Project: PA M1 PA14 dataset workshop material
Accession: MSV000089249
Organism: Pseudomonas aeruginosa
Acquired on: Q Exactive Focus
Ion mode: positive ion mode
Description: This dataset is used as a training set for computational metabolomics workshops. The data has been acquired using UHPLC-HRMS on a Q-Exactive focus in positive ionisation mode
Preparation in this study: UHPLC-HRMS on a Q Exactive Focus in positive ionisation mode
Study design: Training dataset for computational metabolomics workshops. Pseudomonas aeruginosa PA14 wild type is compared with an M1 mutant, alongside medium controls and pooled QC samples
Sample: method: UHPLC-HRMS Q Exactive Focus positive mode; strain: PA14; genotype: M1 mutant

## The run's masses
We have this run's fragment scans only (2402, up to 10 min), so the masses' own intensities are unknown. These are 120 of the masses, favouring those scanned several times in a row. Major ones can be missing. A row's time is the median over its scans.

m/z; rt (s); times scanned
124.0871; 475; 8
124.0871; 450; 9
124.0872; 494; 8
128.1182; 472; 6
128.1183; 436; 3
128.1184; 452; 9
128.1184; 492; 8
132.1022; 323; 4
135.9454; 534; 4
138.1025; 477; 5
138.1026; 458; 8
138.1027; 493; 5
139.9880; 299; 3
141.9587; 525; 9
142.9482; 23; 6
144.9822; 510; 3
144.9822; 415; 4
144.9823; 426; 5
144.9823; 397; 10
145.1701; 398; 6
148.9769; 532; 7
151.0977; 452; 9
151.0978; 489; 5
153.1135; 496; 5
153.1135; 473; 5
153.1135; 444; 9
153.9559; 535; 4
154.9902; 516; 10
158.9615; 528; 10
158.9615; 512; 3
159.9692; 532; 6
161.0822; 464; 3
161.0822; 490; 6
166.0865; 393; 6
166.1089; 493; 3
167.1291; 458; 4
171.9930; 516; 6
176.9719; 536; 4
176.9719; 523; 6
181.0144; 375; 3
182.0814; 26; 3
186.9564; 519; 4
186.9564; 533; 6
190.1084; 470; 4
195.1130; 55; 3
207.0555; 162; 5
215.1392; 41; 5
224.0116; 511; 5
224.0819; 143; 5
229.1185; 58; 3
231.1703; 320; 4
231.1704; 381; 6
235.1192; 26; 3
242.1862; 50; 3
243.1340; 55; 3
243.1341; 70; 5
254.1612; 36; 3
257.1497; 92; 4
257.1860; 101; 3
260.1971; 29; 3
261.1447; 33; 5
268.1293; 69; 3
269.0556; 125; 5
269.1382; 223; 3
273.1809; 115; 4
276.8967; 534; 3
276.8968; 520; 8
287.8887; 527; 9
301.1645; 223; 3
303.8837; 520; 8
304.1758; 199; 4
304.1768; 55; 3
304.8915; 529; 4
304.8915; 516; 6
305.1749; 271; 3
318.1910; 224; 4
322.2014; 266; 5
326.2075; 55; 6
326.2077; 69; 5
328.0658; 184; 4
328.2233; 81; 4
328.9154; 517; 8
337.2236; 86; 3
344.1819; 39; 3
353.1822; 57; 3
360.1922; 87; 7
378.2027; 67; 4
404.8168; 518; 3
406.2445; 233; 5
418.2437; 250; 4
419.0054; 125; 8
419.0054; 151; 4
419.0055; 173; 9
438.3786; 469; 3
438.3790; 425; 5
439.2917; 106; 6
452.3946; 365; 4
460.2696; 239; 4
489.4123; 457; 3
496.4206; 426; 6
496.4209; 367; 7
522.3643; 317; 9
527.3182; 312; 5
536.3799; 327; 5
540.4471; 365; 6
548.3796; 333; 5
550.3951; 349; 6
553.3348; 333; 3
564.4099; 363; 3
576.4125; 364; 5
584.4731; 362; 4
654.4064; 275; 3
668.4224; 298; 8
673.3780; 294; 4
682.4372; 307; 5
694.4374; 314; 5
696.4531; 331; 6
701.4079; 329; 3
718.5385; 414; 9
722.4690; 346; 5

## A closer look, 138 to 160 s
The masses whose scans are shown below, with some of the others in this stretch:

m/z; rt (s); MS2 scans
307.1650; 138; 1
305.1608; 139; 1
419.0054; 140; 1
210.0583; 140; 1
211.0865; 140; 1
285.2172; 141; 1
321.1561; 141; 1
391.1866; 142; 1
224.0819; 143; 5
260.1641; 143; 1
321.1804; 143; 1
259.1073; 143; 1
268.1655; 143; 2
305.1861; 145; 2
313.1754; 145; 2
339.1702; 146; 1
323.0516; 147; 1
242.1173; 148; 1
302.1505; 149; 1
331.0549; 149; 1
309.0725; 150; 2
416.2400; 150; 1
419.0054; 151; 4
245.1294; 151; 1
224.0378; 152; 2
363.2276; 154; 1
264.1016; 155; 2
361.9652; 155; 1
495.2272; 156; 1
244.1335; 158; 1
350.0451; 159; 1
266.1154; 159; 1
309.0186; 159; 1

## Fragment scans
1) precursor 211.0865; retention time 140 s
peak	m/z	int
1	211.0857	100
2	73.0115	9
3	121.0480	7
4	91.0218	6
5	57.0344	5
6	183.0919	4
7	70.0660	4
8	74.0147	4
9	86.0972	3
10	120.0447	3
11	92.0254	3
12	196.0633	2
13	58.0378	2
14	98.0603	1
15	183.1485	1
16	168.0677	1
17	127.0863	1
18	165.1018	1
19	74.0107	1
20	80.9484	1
Tentative composition C13H11N2O+.

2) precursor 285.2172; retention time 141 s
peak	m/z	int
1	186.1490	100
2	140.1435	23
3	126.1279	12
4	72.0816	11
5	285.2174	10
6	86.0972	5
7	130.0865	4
C15H29N2O3+; most likely C15H28N2O3 as [M+H]+. No structure assigned. (p = 0.89). Likely class: Carboxylic acids and derivatives.
Peaks:
  m/z 285.2174 C15H29N2O3+ (precursor)
  m/z 186.1490 C10H20NO2+ (C5H9NO lost)
  m/z 140.1435 C9H18N+ (C6H11NO3 lost)
  m/z 130.0865 C6H12NO2+ (C9H17NO lost)
  m/z 126.1279 C8H16N+ (C7H13NO3 lost)
  m/z 86.0972 C5H12N+ (C10H17NO3 lost)
  m/z 72.0816 C4H10N+

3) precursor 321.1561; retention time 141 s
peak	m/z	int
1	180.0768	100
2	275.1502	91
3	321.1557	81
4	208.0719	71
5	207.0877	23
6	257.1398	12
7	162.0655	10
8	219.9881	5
C15H21N4O4+; most likely C15H20N4O4 as [M+H]+. No structure assigned. (p = 0.89). Likely class: Carboxylic acids and derivatives.
Peaks:
  m/z 321.1557 C15H21N4O4+ (precursor)
  m/z 275.1502 C14H19N4O2+ (CH2O2 lost)
  m/z 257.1398 C14H17N4O+ (CH2O2 + H2O lost)
  m/z 208.0719 C9H10N3O3+ (C6H11NO lost)
  m/z 207.0877 C9H11N4O2+ (C6H10O2 lost)
  m/z 180.0768 C8H10N3O2+ (C7H11NO2 lost)
  m/z 162.0655 C8H8N3O+ (C7H13NO3 lost)
Structure candidates for C15H20N4O4 [M+H]+, most likely first:
  CCC(C)C(NC(=O)c1cc(=O)c2c(C)nn(C)c2[nH]1)C(=O)O (in silico) (10%)
  CCC(C)C(NC(=O)c1cc(C)nc2c1c(=O)[nH]n2C)C(=O)O (in silico) (5%)
  other (85%)

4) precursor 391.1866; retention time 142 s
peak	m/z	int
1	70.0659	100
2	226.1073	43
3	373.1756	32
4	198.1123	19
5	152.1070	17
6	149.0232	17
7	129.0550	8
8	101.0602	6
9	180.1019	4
C20H27N2O6+; most likely C20H26N2O6 as [M+H]+. No structure assigned. (p = 1.00). Likely class: Carboxylic acids and derivatives.
Peaks:
  m/z 373.1756 C20H25N2O5+ (H2O lost)
  m/z 226.1073 C11H16NO4+ (C9H11NO2 lost)
  m/z 198.1123 C10H16NO3+ (C10H11NO3 lost)
  m/z 180.1019 C10H14NO2+
  m/z 152.1070 C9H14NO+
  m/z 149.0232 C8H5O3+
  m/z 129.0550 C6H9O3+
  m/z 101.0602 C5H9O2+
  m/z 70.0659 C4H8N+

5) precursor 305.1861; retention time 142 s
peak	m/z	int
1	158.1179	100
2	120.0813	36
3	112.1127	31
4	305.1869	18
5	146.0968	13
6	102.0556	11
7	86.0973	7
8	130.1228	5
Composition C17H25N2O3+; not identified further. (p = 0.99). Likely class: Carboxylic acids and derivatives.
Peaks:
  m/z 305.1869 C17H25N2O3+ (precursor)
  m/z 158.1179 C8H16NO2+ (C9H9NO lost)
  m/z 146.0968 C10H12N+ (C7H13NO3 lost)
  m/z 130.1228 C7H16NO+ (C10H9NO2 lost)
  m/z 120.0813 C8H10N+ (C9H15NO3 lost)
  m/z 112.1127 C7H14N+ (C10H11NO3 lost)
  m/z 102.0556 C4H8NO2+
  m/z 86.0973 C5H12N+
Structure candidates for C17H24N2O3 [M+H]+, most likely first:
  CC(C)CC(NC(C)C(=O)N1CCc2ccccc21)C(=O)O (in silico) (7%)
  Ethylaminobenzylmethylcarbonyl group, CCCCC(C(=O)O)N1CCNC(Cc2ccccc2)C1=O (7%)
  other (86%)

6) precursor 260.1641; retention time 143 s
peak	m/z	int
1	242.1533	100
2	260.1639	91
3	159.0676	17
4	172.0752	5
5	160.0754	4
C16H22NO2+; most likely C16H21NO2 as [M+H]+. No structure assigned.

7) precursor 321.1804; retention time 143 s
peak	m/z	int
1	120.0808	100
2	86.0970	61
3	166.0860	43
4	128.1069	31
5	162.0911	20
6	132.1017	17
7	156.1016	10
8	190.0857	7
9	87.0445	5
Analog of Phe-C6:0 (CCCCCC(=O)NC(Cc1ccccc1)C(=O)O); mass difference +57.0215, +C2H3NO. Likely C17H24N2O4, observed as [M+H]+. Treat the relationship as a lead only.
Peaks:
  m/z 190.0857 C11H12NO2+ (C6H13NO2 lost)
  m/z 166.0860 C9H12NO2+ (C8H13NO2 lost)
  m/z 162.0911 C10H12NO+ (C7H13NO3 lost)
  m/z 156.1016 C8H14NO2+ (C9H11NO2 lost)
  m/z 132.1017 C6H14NO2+ (C11H11NO2 lost)
  m/z 128.1069 C7H14NO+ (C10H11NO3 lost)
  m/z 120.0808 C8H10N+
  m/z 86.0970 C5H12N+

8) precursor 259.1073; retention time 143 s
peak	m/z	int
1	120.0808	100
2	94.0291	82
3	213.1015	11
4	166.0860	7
C14H15N2O3+; most likely C14H14N2O3 as [M+H]+. No structure assigned. (p = 1.00). Likely class: Carboxylic acids and derivatives.
Peaks:
  m/z 166.0860 C9H12NO2+ (C5H3NO lost)
  m/z 120.0808 C8H10N+ (C6H5NO3 lost)
  m/z 94.0291 C5H4NO+ (C9H11NO2 lost)
Structure candidates for C14H14N2O3 [M+H]+, most likely first:
  3-phenyl-2-(1H-pyrrole-2-carbonylamino)propanoic acid, O=C(NC(Cc1ccccc1)C(=O)O)c1ccc[nH]1 (in silico) (22%)
  other (78%)

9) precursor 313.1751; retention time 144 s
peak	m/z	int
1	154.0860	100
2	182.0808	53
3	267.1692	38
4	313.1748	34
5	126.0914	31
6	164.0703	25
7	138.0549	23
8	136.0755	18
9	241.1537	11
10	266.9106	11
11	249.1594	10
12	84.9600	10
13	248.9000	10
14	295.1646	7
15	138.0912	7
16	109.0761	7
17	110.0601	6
C15H25N2O5+; most likely C15H24N2O5 as [M+H]+. No structure assigned. (p = 0.95). Likely class: Carboxylic acids and derivatives.
Peaks:
  m/z 313.1748 C15H25N2O5+ (precursor)
  m/z 249.1594 C14H21N2O2+ (CH2O2 + H2O lost)
  m/z 182.0808 C9H12NO3+ (C6H13NO2 lost)
  m/z 164.0703 C9H10NO2+ (C6H15NO3 lost)
  m/z 154.0860 C8H12NO2+ (C7H13NO3 lost)
  m/z 138.0912 C8H12NO+ (C7H13NO4 lost)
  m/z 138.0549 C7H8NO2+ (C8H17NO3 lost)
  m/z 136.0755 C8H10NO+ (C7H15NO4 lost)
  m/z 126.0914 C7H12NO+ (C8H13NO4 lost)
  m/z 110.0601 C6H8NO+
  m/z 109.0761 C6H9N2+

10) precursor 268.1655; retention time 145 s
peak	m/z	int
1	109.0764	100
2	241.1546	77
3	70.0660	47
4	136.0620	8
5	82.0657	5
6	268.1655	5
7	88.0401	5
C13H22N3O3+; most likely C13H21N3O3 as [M+H]+. No structure assigned. (p = 0.99). Likely class: Carboxylic acids and derivatives.
Peaks:
  m/z 268.1655 C13H22N3O3+ (precursor)
  m/z 241.1546 C12H21N2O3+ (HCN lost)
  m/z 109.0764 C6H9N2+ (C7H13NO3 lost)
  m/z 88.0401 C3H6NO2+ (C10H16N2O lost)
  m/z 82.0657 C5H8N+ (C8H14N2O3 lost)
  m/z 70.0660 C4H8N+ (C9H14N2O3 lost)
Structure candidates for C13H21N3O3 [M+H]+, most likely first:
  CC(C)CC(NC(=O)C1CCCN1CC#N)C(=O)O (in silico) (13%)
  other (87%)

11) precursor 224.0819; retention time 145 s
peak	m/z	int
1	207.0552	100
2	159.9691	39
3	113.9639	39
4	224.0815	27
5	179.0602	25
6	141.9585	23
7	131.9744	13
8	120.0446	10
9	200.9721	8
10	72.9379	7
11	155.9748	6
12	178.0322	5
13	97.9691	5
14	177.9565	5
Tentatively phenazine-1-carboxamide, NC(=O)c1cccc2nc3ccccc3nc12 (C13H9N3O, [M+H]+). (p = 0.65). Likely class: Diazanaphthalenes.
Peaks:
  m/z 224.0815 C13H10N3O+ (precursor)
  m/z 207.0552 C13H7N2O+ (NH3 lost)
  m/z 179.0602 C12H7N2+ (CH3NO lost)
  m/z 120.0446 C7H6NO+ (C6H4N2 lost)
Structure candidates for C13H9N3O [M+H]+, most likely first:
  phenazine-1-carboxamide, NC(=O)c1cccc2nc3ccccc3nc12 (65%)
  other (35%)

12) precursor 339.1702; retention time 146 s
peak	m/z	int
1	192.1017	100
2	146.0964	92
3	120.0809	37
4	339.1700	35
Composition C20H23N2O3+; not identified further. (p = 1.00). Likely class: Carboxylic acids and derivatives.
Peaks:
  m/z 339.1700 C20H23N2O3+ (precursor)
  m/z 192.1017 C11H14NO2+ (C9H9NO lost)
  m/z 146.0964 C10H12N+ (C10H11NO3 lost)
  m/z 120.0809 C8H10N+
Structure candidates for C20H22N2O3 [M+H]+, most likely first:
  CC(NC(Cc1ccccc1)C(=O)O)C(=O)N1CCc2ccccc21 (in silico) (13%)
  other (87%)

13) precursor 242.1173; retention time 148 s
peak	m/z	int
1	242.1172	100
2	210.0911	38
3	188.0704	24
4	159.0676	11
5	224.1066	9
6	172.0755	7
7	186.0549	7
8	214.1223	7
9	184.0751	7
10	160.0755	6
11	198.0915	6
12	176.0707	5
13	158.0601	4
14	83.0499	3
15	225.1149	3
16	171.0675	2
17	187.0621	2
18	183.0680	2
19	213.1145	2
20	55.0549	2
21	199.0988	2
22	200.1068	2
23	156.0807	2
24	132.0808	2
Composition C15H16NO2+; not identified further. (p = 1.00).
Peaks:
  m/z 242.1172 C15H16NO2+ (precursor)
  m/z 224.1066 C15H14NO+ (H2O lost)
  m/z 214.1223 C14H16NO+ (CO lost)
  m/z 210.0911 C14H12NO+ (CH4O lost)
  m/z 200.1068 C13H14NO+ (C2H2O lost)
  m/z 198.0915 C13H12NO+ (C2H4O lost)
  m/z 188.0704 C11H10NO2+ (C4H6 lost)
  m/z 186.0549 C11H8NO2+ (C4H8 lost)
  m/z 184.0751 C12H10NO+ (C3H6O lost)
  m/z 176.0707 C10H10NO2+ (C5H6 lost)
  m/z 172.0755 C11H10NO+ (C4H6O lost)
  m/z 160.0755 C10H10NO+ (C5H6O lost)
  m/z 159.0676 C10H9NO+•
  m/z 158.0601 C10H8NO+ (C5H8O lost)
  m/z 156.0807 C11H10N+ (C4H6O2 lost)
  m/z 132.0808 C9H10N+ (C6H6O2 lost)
  m/z 83.0499 C5H7O+ (C10H9NO lost)
  m/z 55.0549 C4H7+ (C11H9NO2 lost)

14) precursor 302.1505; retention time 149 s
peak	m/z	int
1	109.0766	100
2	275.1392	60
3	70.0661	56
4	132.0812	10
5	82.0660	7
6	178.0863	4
C16H20N3O3+; most likely C16H19N3O3 as [M+H]+. No structure assigned. (p = 0.99). Likely class: Carboxylic acids and derivatives.
Peaks:
  m/z 275.1392 C15H19N2O3+ (HCN lost)
  m/z 178.0863 C10H12NO2+ (C6H8N2O lost)
  m/z 132.0812 C9H10N+ (C7H10N2O3 lost)
  m/z 109.0766 C6H9N2+ (C10H11NO3 lost)
  m/z 82.0660 C5H8N+
  m/z 70.0661 C4H8N+
Structure candidates for C16H19N3O3 [M+H]+, most likely first:
  N#CCN1CCCC1C(=O)NC(Cc1ccccc1)C(=O)O (in silico) (20%)
  other (80%)

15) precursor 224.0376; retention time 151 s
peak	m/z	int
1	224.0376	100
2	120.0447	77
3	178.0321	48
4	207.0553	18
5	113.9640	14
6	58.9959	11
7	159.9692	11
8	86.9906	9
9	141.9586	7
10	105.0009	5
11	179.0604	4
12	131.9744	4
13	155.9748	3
Best structure, with high confidence: Dihydroaeruginoic acid, O=C(O)C1CSC(c2ccccc2O)=N1 (C10H9NO3S, [M+H]+). (p = 0.92). Likely class: Carboxylic acids and derivatives.
Peaks:
  m/z 224.0376 C10H10NO3S+ (precursor)
  m/z 178.0321 C9H8NOS+ (CH2O2 lost)
  m/z 141.9586 C4NO3S+ (C6H10 lost)
  m/z 131.9744 C3H2NO3S+ (C7H8 lost)
  m/z 120.0447 C7H6NO+ (C3H4O2S lost)
  m/z 113.9640 C3NO2S+ (C7H10O lost)
  m/z 105.0009 C3H5O2S+ (C7H5NO lost)
  m/z 86.9906 C3H3OS+ (C7H7NO2 lost)
  m/z 58.9959 C2H3S+ (C8H7NO3 lost)
Structure candidates for C10H9NO3S [M+H]+, most likely first:
  Dihydroaeruginoic acid, O=C(O)C1CSC(c2ccccc2O)=N1 (92%)
  other (8%)

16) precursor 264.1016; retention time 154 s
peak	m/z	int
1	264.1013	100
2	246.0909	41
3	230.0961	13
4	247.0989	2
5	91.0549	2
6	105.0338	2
Composition C17H14NO2+; not identified further. (p = 1.00).
Peaks:
  m/z 264.1013 C17H14NO2+ (precursor)
  m/z 246.0909 C17H12NO+ (H2O lost)
  m/z 105.0338 C7H5O+ (C10H9NO lost)
  m/z 91.0549 C7H7+ (C10H7NO2 lost)

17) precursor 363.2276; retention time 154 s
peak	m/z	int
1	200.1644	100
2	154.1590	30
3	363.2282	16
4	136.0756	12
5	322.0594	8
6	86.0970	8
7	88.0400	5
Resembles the [M+H]+ spectrum of tyrosyl-proline (NC(Cc1ccc(O)cc1)C(=O)N1CCCC1C(=O)O, m/z 279.1339); the precursor differs by +C6H12. So [M+H]+ of C20H30N2O4. The link is tentative.
Peaks:
  m/z 363.2282 C20H31N2O4+ (precursor)
  m/z 200.1644 C11H22NO2+ (C9H9NO2 lost)
  m/z 154.1590 C10H20N+
  m/z 136.0756 C8H10NO+
  m/z 86.0970 C5H12N+

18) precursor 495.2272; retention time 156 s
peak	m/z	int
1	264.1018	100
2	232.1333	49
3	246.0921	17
Candidate ion formulas, none certain: C23H35N4O6S+ 0.10. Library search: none.

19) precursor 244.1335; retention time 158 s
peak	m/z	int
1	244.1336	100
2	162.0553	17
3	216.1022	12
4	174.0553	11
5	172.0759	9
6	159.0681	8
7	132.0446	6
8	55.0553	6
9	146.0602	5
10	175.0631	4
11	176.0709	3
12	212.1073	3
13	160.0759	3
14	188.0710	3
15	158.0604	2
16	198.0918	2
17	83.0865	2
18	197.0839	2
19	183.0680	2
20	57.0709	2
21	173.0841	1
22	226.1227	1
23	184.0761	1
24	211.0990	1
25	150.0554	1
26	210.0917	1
Composition C15H18NO2+; not identified further. (p = 0.99).
Peaks:
  m/z 244.1336 C15H18NO2+ (precursor)
  m/z 226.1227 C15H16NO+ (H2O lost)
  m/z 216.1022 C13H14NO2+ (C2H4 lost)
  m/z 212.1073 C14H14NO+ (CH4O lost)
  m/z 210.0917 C14H12NO+
  m/z 198.0918 C13H12NO+ (C2H6O lost)
  m/z 197.0839 C13H11NO+•
  m/z 188.0710 C11H10NO2+ (C4H8 lost)
  m/z 184.0761 C12H10NO+ (C3H8O lost)
  m/z 183.0680 C12H9NO+•
  m/z 176.0709 C10H10NO2+ (C5H8 lost)
  m/z 175.0631 C10H9NO2+•
  m/z 174.0553 C10H8NO2+ (C5H10 lost)
  m/z 172.0759 C11H10NO+ (C4H8O lost)
  m/z 162.0553 C9H8NO2+ (C6H10 lost)
  m/z 160.0759 C10H10NO+ (C5H8O lost)
  m/z 159.0681 C10H9NO+•
  m/z 158.0604 C10H8NO+ (C5H10O lost)
  m/z 150.0554 C8H8NO2+ (C7H10 lost)
  m/z 146.0602 C9H8NO+ (C6H10O lost)
  m/z 132.0446 C8H6NO+ (C7H12O lost)
  m/z 83.0865 C6H11+ (C9H7NO2 lost)
  m/z 57.0709 C4H9+ (C11H9NO2 lost)
  m/z 55.0553 C4H7+ (C11H11NO2 lost)

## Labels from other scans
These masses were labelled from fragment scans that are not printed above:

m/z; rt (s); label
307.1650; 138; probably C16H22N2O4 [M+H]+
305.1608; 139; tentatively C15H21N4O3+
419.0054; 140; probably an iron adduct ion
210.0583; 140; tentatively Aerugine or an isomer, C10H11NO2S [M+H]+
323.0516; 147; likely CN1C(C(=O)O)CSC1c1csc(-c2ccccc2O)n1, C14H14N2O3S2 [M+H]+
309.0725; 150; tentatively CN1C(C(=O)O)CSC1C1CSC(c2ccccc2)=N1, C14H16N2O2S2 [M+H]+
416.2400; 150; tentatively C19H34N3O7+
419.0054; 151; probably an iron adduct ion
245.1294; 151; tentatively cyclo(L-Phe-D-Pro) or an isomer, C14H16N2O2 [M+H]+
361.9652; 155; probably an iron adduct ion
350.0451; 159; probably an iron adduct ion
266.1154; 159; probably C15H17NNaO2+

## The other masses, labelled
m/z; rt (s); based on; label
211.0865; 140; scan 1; tentatively C13H11N2O+
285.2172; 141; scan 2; probably C15H28N2O3 [M+H]+
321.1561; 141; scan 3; probably C15H20N4O4 [M+H]+
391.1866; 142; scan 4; probably C20H26N2O6 [M+H]+
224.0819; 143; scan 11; tentatively phenazine-1-carboxamide, C13H9N3O [M+H]+
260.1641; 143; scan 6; probably C16H21NO2 [M+H]+
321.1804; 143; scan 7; probably C17H24N2O4 [M+H]+
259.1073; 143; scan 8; probably C14H14N2O3 [M+H]+
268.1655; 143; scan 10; probably C13H21N3O3 [M+H]+
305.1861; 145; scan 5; C17H25N2O3+
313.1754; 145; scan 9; probably C15H24N2O5 [M+H]+
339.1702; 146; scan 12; C20H23N2O3+
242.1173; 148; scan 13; C15H16NO2+
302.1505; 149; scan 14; probably C16H19N3O3 [M+H]+
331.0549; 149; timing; probably [M+Na]+ of the molecule that gives 309.0725 (tentatively CN1C(C(=O)O)CSC1C1CSC(c2ccccc2)=N1)
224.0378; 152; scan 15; Dihydroaeruginoic acid, C10H9NO3S [M+H]+
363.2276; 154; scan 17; probably C20H30N2O4 [M+H]+
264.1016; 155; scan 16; C17H14NO2+
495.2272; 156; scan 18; unassigned
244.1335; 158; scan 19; C15H18NO2+
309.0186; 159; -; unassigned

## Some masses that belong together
- At 150 s, 2 masses probably come from one molecule, tentatively CN1C(C(=O)O)CSC1C1CSC(c2ccccc2)=N1 (C14H16N2O2S2): 309.0725 [M+H]+ and 331.0549 [M+Na]+.